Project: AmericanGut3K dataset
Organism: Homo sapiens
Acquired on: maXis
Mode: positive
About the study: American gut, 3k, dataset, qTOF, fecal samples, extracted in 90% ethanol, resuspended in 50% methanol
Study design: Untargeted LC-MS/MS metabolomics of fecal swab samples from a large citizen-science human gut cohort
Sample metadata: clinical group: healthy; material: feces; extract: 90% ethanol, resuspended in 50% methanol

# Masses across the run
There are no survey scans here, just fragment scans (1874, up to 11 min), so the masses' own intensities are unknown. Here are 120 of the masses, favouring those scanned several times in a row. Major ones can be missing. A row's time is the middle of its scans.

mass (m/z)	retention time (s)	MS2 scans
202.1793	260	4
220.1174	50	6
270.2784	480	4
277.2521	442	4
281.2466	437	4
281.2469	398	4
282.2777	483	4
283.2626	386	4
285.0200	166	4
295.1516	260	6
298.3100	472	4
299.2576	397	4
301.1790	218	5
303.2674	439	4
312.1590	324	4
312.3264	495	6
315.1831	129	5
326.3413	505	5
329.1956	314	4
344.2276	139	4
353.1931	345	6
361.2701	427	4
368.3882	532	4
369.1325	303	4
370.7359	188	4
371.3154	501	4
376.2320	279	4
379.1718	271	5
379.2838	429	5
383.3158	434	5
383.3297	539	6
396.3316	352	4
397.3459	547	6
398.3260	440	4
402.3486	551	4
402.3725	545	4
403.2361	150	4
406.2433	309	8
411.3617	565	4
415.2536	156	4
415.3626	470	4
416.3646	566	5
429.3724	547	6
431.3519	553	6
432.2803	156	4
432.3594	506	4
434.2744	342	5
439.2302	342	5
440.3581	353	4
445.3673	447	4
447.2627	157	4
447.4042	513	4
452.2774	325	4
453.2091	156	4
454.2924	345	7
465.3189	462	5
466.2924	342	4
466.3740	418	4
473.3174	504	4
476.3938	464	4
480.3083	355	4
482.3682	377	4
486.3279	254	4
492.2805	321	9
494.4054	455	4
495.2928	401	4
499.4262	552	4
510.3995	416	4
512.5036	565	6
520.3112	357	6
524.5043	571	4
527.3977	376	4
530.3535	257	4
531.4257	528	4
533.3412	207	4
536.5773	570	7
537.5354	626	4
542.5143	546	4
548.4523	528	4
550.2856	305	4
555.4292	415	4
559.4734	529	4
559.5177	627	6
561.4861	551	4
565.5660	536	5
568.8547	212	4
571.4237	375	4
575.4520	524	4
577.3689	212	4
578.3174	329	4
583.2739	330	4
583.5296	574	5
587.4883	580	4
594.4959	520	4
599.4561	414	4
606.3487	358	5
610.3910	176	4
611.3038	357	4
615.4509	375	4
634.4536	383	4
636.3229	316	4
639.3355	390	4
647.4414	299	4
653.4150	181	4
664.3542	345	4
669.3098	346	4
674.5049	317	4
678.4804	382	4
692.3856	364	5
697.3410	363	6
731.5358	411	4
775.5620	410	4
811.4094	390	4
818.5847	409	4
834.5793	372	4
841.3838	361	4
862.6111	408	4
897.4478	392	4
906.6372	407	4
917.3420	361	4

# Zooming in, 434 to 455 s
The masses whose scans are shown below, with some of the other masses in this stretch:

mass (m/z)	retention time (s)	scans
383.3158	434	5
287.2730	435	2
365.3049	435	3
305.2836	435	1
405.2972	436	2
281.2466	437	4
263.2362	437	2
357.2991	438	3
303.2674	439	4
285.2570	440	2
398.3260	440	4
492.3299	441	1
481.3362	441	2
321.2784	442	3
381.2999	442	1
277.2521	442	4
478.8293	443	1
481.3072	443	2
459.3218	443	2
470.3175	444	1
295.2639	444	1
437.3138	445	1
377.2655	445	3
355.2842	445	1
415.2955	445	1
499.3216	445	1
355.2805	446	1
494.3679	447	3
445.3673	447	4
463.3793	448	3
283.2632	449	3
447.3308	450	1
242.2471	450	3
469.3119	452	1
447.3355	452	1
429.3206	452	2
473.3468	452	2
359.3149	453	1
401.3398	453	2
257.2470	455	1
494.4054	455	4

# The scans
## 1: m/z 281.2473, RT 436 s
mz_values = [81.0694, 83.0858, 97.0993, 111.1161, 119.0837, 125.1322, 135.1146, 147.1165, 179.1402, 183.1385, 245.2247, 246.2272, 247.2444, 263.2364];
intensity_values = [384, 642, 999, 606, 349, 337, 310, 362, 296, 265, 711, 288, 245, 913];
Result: C18H33O2+; most likely C18H32O2 as [M+H]+. No structure assigned.

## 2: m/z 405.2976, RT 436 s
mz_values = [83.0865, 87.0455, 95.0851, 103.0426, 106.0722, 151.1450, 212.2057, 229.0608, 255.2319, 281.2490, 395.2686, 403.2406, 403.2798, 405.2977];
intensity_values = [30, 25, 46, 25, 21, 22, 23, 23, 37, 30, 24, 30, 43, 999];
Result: Composition C23H42NaO4+; not identified further. Another ion of the same compound would help confirm this.

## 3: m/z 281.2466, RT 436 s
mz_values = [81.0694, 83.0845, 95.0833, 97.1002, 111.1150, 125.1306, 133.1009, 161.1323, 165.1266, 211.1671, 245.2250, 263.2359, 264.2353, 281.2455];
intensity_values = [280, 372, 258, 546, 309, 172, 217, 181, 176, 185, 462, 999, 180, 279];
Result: C18H33O2+; most likely C18H32O2 as [M+H]+. No structure assigned. Likely class: Fatty Acyls.
Peak formulas, by exact mass:
m/z 281.2455 C18H33O2+ precursor
m/z 263.2359 C18H31O+ (H2O lost)
m/z 245.2250 C18H29+ (2 H2O lost)
m/z 165.1266 C11H17O+ (C7H16O lost)
m/z 133.1009 C10H13+
m/z 97.1002 C7H13+ (C11H20O2 lost)
m/z 83.0845 C6H11+ (C12H22O2 lost)
m/z 81.0694 C6H9+

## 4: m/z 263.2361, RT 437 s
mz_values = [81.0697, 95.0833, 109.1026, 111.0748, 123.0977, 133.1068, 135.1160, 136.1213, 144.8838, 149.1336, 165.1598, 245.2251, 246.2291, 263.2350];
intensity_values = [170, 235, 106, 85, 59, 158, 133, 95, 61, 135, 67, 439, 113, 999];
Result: Comes out with scan 1, and together they fit one molecule, C18H32O2, as [M+H]+ there and [M+H-H2O]+ here. That would make the ion C18H31O+.

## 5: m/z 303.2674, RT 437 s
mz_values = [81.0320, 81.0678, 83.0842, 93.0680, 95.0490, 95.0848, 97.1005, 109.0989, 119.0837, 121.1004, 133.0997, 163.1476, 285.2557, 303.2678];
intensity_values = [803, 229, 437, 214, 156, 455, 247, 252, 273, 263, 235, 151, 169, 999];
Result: Composition C21H35O+; not identified further. This scan alone may not settle the call.

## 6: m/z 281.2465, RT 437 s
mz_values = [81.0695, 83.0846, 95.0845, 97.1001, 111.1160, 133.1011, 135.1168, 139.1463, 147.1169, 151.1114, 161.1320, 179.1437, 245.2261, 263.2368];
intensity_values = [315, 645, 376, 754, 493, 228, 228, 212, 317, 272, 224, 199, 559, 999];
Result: Composition C18H33O2+; not identified further. Likely class: Fatty Acyls.
Peak formulas, by exact mass:
m/z 263.2368 C18H31O+ (H2O lost)
m/z 245.2261 C18H29+ (2 H2O lost)
m/z 179.1437 C12H19O+ (C6H14O lost)
m/z 151.1114 C10H15O+ (C8H18O lost)
m/z 147.1169 C11H15+
m/z 135.1168 C10H15+ (C8H18O2 lost)
m/z 133.1011 C10H13+
m/z 111.1160 C8H15+ (C10H18O2 lost)
m/z 97.1001 C7H13+ (C11H20O2 lost)
m/z 95.0845 C7H11+ (C11H22O2 lost)
m/z 83.0846 C6H11+ (C12H22O2 lost)
m/z 81.0695 C6H9+

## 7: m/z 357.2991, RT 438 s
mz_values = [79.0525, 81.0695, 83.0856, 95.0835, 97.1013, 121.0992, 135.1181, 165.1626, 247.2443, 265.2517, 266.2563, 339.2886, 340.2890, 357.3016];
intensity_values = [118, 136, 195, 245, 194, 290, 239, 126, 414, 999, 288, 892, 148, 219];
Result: C21H41O4+; most likely C21H40O4 as [M+H]+. No structure assigned. This scan alone may not settle the call.
Peak formulas, by exact mass:
m/z 357.3016 C21H41O4+ precursor
m/z 339.2886 C21H39O3+ (H2O lost)
m/z 265.2517 C18H33O+ (C3H8O3 lost)
m/z 165.1626 C12H21+ (C9H20O4 lost)
m/z 97.1013 C7H13+
m/z 83.0856 C6H11+
m/z 81.0695 C6H9+

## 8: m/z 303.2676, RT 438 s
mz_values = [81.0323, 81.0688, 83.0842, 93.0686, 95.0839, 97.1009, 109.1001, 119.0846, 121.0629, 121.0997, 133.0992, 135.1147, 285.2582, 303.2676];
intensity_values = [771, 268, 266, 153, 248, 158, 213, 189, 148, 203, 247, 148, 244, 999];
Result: Composition C21H35O+; not identified further.
Peak formulas, by exact mass:
m/z 303.2676 C21H35O+ precursor
m/z 285.2582 C21H33+ (H2O lost)
m/z 119.0846 C9H11+ (C12H24O lost)
m/z 109.1001 C8H13+ (C13H22O lost)
m/z 97.1009 C7H13+
m/z 81.0688 C6H9+
m/z 81.0323 C5H5O+
Ranked candidates for C21H34O [M+H]+:
2-[(8Z,11Z)-heptadeca-8,11-dienyl]furan, CCCCCC=CCC=CCCCCCCCc1ccco1 (0.11)
none of these (0.89)

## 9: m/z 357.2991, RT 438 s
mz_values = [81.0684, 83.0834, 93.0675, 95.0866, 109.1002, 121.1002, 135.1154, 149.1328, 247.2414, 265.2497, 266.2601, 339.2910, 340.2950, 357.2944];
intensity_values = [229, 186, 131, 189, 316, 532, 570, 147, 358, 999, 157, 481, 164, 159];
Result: Composition C21H41O4+; not identified further. This scan alone may not settle the call.

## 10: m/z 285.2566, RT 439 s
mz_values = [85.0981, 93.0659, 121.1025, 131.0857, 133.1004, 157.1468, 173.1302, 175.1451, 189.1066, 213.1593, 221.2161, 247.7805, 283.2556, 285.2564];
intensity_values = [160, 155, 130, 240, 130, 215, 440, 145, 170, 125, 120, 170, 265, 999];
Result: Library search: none. Formula: undetermined. Fragments with one fitting formula: 133.1004 C10H13+, 131.0857 C10H11+.

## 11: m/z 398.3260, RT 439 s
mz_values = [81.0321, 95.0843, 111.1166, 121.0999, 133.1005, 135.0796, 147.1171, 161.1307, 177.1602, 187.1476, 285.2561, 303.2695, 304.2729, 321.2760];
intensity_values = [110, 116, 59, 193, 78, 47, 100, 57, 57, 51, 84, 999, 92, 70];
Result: C23H44NO4+; most likely C23H40O4 as [M+NH4]+. No structure assigned.
Peak formulas, by exact mass:
m/z 303.2695 C21H35O+
m/z 285.2561 C21H33+
m/z 187.1476 C14H19+
m/z 147.1171 C11H15+
m/z 135.0796 C9H11O+
m/z 133.1005 C10H13+
m/z 121.0999 C9H13+
m/z 111.1166 C8H15+

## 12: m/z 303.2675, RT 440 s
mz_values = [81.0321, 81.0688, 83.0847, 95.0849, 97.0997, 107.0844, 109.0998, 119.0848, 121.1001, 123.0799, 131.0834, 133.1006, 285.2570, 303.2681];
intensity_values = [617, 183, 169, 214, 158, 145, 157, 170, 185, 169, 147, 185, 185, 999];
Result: Composition C21H35O+; not identified further.
Peak formulas, by exact mass:
m/z 303.2681 C21H35O+ precursor
m/z 285.2570 C21H33+ (H2O lost)
m/z 133.1006 C10H13+ (C11H22O lost)
m/z 123.0799 C8H11O+ (C13H24 lost)
m/z 121.1001 C9H13+ (C12H22O lost)
m/z 119.0848 C9H11+ (C12H24O lost)
m/z 107.0844 C8H11+ (C13H24O lost)
m/z 95.0849 C7H11+
m/z 83.0847 C6H11+
m/z 81.0688 C6H9+
Ranked candidates for C21H34O [M+H]+:
2-[(8Z,11Z)-heptadeca-8,11-dienyl]furan, CCCCCC=CCC=CCCCCCCCc1ccco1 (0.11)
none of these (0.89)

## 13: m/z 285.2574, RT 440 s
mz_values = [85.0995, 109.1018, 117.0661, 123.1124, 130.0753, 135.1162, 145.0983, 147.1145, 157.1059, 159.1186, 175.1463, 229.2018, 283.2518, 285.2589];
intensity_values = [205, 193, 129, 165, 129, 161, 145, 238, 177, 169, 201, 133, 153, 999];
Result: Ion formula probably C21H33+. Another ion of the same compound would help confirm this. Some main peaks are unassigned, so the spectrum may be mixed.

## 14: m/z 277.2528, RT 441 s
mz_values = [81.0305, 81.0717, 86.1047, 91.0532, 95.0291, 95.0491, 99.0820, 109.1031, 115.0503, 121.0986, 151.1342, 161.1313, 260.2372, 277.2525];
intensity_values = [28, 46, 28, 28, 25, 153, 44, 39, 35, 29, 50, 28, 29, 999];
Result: C19H33O+; most likely C19H32O as [M+H]+. No structure assigned.

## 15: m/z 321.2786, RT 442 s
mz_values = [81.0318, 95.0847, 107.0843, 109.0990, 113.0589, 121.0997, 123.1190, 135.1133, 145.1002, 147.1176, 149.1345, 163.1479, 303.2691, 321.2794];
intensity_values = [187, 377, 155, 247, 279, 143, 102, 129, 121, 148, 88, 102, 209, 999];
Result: Comes out with scan 7, and the two masses fit one molecule, C21H40O4, as [M+H]+ there and [M+H-2H2O]+ here. So this ion is probably C21H37O2+.

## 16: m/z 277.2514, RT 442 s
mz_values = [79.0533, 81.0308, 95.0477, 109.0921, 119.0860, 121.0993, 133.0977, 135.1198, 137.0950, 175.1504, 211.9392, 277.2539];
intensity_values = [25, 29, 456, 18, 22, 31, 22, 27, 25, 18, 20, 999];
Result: Composition C19H33O+; not identified further. This scan alone may not settle the call.

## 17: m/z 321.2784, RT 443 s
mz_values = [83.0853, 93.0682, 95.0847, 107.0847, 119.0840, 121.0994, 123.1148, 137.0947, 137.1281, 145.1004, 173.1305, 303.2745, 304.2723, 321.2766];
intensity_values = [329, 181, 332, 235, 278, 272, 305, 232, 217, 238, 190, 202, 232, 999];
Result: Elutes with scan 7, and the two masses fit one molecule, C21H40O4, as [M+H]+ there and [M+H-2H2O]+ here. The ion is then C21H37O2+.

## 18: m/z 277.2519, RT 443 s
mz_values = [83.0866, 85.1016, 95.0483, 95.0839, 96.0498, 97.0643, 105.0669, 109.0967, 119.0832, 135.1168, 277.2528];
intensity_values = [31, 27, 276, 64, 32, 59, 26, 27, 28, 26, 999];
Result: Composition C19H33O+; not identified further. This scan alone may not settle the call.
Peak formulas, by exact mass:
m/z 277.2528 C19H33O+ precursor
m/z 135.1168 C10H15+ (C9H18O lost)
m/z 97.0643 C6H9O+ (C13H24 lost)
m/z 95.0483 C6H7O+ (C13H26 lost)
m/z 85.1016 C6H13+ (C13H20O lost)
Ranked candidates for C19H32O [M+H]+:
2-pentadec-14-enylfuran, C=CCCCCCCCCCCCCCc1ccco1 (0.10)
none of these (0.90)

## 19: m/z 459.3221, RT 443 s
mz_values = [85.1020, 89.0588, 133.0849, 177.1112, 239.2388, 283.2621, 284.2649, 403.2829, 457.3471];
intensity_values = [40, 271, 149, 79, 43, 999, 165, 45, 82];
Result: Ion formula probably C27H43N2O4+. This scan alone may not settle the call.
Peak formulas, by exact mass:
m/z 403.2829 C25H39O4+ (C2H4N2 lost)
m/z 283.2621 C18H35O2+ (C9H8N2O2 lost)
m/z 85.1020 C6H13+

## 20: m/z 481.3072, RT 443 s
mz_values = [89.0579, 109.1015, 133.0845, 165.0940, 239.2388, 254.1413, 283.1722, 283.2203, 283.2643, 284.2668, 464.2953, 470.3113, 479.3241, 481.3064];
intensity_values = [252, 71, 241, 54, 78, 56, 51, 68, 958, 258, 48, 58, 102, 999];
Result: Ion formula probably C29H46KO3+. Another ion of the same compound would help confirm this.
Peak formulas, by exact mass:
m/z 481.3064 C29H46KO3+ precursor
m/z 283.2643 C18H35O2+ (C11H11KO lost)
m/z 109.1015 C8H13+

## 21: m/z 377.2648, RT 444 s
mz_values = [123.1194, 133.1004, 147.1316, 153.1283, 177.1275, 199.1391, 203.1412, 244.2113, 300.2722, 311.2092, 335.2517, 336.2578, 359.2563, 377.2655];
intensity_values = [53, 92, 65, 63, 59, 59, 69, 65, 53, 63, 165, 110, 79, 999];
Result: Ion formula probably C21H38NaO4+. This scan alone may not settle the call.

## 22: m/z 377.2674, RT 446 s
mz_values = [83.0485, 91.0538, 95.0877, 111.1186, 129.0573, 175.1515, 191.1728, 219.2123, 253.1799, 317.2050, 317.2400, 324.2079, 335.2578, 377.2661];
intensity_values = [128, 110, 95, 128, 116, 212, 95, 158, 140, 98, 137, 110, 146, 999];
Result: Ion formula probably C21H38NaO4+. This scan alone may not settle the call.

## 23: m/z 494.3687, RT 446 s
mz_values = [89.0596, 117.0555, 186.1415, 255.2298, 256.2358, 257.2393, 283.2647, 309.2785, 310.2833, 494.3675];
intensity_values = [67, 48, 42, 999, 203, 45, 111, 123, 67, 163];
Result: Ion formula probably C29H52NO3S+. This scan alone may not settle the call.
Peak formulas, by exact mass:
m/z 494.3675 C29H52NO3S+ precursor
m/z 309.2785 C20H37O2+ (C9H15NOS lost)
m/z 255.2298 C16H31O2+

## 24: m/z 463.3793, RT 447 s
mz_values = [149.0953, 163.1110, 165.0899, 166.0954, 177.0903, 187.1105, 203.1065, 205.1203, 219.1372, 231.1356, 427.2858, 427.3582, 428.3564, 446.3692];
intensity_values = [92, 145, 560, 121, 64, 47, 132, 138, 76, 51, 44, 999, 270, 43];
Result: [M+H]+ of C29H50O4; a weak lead is Cc1c(C)c2c(c(C)c1O)CCC(C)(CCCC(C)CCCC(C)(O)CCCC(C)(C)O)O2 or something close to it.
Peak formulas, by exact mass:
m/z 427.3582 C29H47O2+ (2 H2O lost)
m/z 219.1372 C14H19O2+
m/z 203.1065 C13H15O2+
m/z 187.1105 C13H15O+
m/z 177.0903 C11H13O2+
m/z 165.0899 C10H13O2+
m/z 163.1110 C11H15O+
m/z 149.0953 C10H13O+
Ranked candidates for C29H50O4 [M+H]+:
Cc1c(C)c2c(c(C)c1O)CCC(C)(CCCC(C)CCCC(C)(O)CCCC(C)(C)O)O2 (0.37)
CC1=C(C)C(=O)C(CCC(C)(O)CCCC(C)CCCC(C)CCCC(C)(C)O)=C(C)C1=O (0.10)
Cc1c(C)c2c(c(C)c1O)CCC(C)(CCCC(C)CC(O)CC(C)CCCC(C)(C)O)O2 (0.09)
Cc1c(C)c2c(c(C)c1O)CC(O)C(C)(CCCC(C)CCCC(C)CCCC(C)CO)O2 (in silico) (0.04)
none of these (0.40)

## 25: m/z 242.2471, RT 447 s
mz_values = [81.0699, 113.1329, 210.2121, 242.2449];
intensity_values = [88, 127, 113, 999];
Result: Ion formula probably C15H32NO+.
Peak formulas, by exact mass:
m/z 242.2449 C15H32NO+ precursor
m/z 113.1329 C8H17+ (C7H15NO lost)
m/z 81.0699 C6H9+

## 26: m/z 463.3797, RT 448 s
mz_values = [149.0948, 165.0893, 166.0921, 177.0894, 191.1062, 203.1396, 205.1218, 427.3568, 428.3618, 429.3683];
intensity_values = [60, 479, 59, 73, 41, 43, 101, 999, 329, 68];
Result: Composition C29H51O4+; not identified further. This scan alone may not settle the call.
Peak formulas, by exact mass:
m/z 427.3568 C29H47O2+ (2 H2O lost)
m/z 205.1218 C13H17O2+
m/z 191.1062 C12H15O2+
m/z 149.0948 C10H13O+

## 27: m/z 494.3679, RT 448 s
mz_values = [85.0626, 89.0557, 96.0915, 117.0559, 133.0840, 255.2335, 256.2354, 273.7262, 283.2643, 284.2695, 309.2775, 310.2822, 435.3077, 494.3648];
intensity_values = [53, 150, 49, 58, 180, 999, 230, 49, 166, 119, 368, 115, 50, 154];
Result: Ion formula probably C29H52NO3S+. This scan alone may not settle the call.

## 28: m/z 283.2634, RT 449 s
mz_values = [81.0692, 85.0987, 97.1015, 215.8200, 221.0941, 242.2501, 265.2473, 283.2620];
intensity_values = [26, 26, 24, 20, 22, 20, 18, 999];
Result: C18H35O2+; most likely C18H34O2 as [M+H]+. No structure assigned.

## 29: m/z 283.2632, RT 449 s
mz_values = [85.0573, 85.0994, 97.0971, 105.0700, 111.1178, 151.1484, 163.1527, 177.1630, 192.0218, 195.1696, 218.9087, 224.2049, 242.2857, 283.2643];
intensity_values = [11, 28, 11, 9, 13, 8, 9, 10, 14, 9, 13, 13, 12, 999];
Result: C18H35O2+; most likely C18H34O2 as [M+H]+. No structure assigned.

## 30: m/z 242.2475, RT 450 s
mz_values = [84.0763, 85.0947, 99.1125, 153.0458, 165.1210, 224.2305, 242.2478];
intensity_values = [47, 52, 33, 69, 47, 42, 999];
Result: Composition C15H32NO+; not identified further. This scan alone may not settle the call.

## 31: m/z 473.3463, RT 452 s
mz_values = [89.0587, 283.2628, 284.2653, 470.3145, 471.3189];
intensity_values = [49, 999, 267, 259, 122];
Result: Ion formula probably C26H49O7+. This scan alone may not settle the call.
Peak formulas, by exact mass:
m/z 283.2628 C18H35O2+ (C8H14O5 lost)
Ranked candidates for C26H48O7 [M+H]+:
6-[2-(2-hexadecanoyloxyethoxy)ethoxy]-6-oxohexanoic acid, CCCCCCCCCCCCCCCC(=O)OCCOCCOC(=O)CCCCC(=O)O (in silico) (0.06)
bkos#36, CC1OC(OCCCCCCCCCCCCCCCCCC(=O)CC(=O)O)C(O)CC1O (0.04)
none of these (0.90)

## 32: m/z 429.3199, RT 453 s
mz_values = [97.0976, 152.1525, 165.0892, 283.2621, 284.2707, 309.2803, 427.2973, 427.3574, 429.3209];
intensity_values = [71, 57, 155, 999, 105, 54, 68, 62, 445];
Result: Ion formula probably C24H45O6+.
Peak formulas, by exact mass:
m/z 429.3209 C24H45O6+ precursor
m/z 283.2621 C18H35O2+ (C6H10O4 lost)

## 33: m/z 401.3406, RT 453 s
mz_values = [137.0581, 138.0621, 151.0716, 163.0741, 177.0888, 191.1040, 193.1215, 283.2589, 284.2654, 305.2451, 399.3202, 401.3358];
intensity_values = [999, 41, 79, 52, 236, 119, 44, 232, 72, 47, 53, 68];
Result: Composition C27H45O2+; not identified further. This scan alone may not settle the call. Some main peaks are unassigned, so the spectrum may be mixed.

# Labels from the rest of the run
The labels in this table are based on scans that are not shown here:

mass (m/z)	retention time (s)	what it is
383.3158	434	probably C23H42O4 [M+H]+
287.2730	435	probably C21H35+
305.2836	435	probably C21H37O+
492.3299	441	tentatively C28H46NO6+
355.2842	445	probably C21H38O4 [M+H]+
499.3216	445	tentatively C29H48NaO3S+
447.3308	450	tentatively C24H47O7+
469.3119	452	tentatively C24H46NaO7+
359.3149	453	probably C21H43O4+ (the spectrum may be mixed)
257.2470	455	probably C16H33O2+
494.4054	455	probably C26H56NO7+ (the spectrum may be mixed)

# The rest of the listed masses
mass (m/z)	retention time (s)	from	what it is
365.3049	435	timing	probably [M+H-H2O]+ of the molecule that gives 383.3158 (C23H42O4)
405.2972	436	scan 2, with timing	probably [M+Na]+ of the molecule that gives 383.3158 (C23H42O4)
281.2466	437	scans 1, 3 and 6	probably C18H32O2 [M+H]+
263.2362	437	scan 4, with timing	probably [M+H-H2O]+ of the molecule that gives 281.2466 (C18H32O2)
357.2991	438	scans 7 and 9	probably C21H40O4 [M+H]+
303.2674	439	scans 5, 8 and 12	probably C21H35O+
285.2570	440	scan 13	tentatively C21H33+ (the spectrum may be mixed)
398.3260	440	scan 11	probably C23H40O4 [M+NH4]+
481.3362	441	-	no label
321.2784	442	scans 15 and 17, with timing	probably [M+H-2H2O]+ of the molecule that gives 357.2991 (C21H40O4)
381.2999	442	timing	probably [M+H]+ of the molecule that gives 398.3260 (C23H40O4)
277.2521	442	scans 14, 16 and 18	probably C19H32O [M+H]+
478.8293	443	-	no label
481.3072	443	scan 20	tentatively C29H46KO3+
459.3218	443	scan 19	tentatively C27H43N2O4+
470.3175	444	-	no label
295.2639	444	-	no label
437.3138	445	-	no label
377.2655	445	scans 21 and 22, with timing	probably [M+Na]+ of the molecule that gives 355.2842 (C21H38O4)
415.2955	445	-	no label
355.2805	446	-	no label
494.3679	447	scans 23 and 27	tentatively C29H52NO3S+
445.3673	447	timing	probably [M+H-H2O]+ of the molecule that gives 463.3793 (C29H50O4)
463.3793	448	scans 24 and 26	tentatively Cc1c(C)c2c(c(C)c1O)CCC(C)(CCCC(C)CCCC(C)(O)CCCC(C)(C)O)O2 or an isomer, C29H50O4 [M+H]+
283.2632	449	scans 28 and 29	probably C18H34O2 [M+H]+
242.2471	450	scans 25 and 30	tentatively C15H32NO+
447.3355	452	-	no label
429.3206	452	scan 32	tentatively C24H45O6+
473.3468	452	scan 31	tentatively C26H49O7+
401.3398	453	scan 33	probably C27H45O2+ (the spectrum may be mixed)

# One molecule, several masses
- At 434 s, 3 masses probably come from one molecule, C23H42O4: 383.3158 [M+H]+, 405.2972 [M+Na]+ and 365.3049 [M+H-H2O]+.
- At 437 s, 2 masses probably come from one molecule, C18H32O2: 281.2466 [M+H]+ and 263.2362 [M+H-H2O]+.
- At 438 s, 2 masses probably come from one molecule, C21H40O4: 357.2991 [M+H]+ and 321.2784 [M+H-2H2O]+.
- At 440 s, 2 masses probably come from one molecule, C23H40O4: 398.3260 [M+NH4]+ and 381.2999 [M+H]+.
- At 445 s, 2 masses probably come from one molecule, C21H38O4: 355.2842 [M+H]+ and 377.2655 [M+Na]+.
- At 448 s, 2 masses probably come from one molecule, tentatively Cc1c(C)c2c(c(C)c1O)CCC(C)(CCCC(C)CCCC(C)(O)CCCC(C)(C)O)O2 or an isomer (C29H50O4): 463.3793 [M+H]+ and 445.3673 [M+H-H2O]+.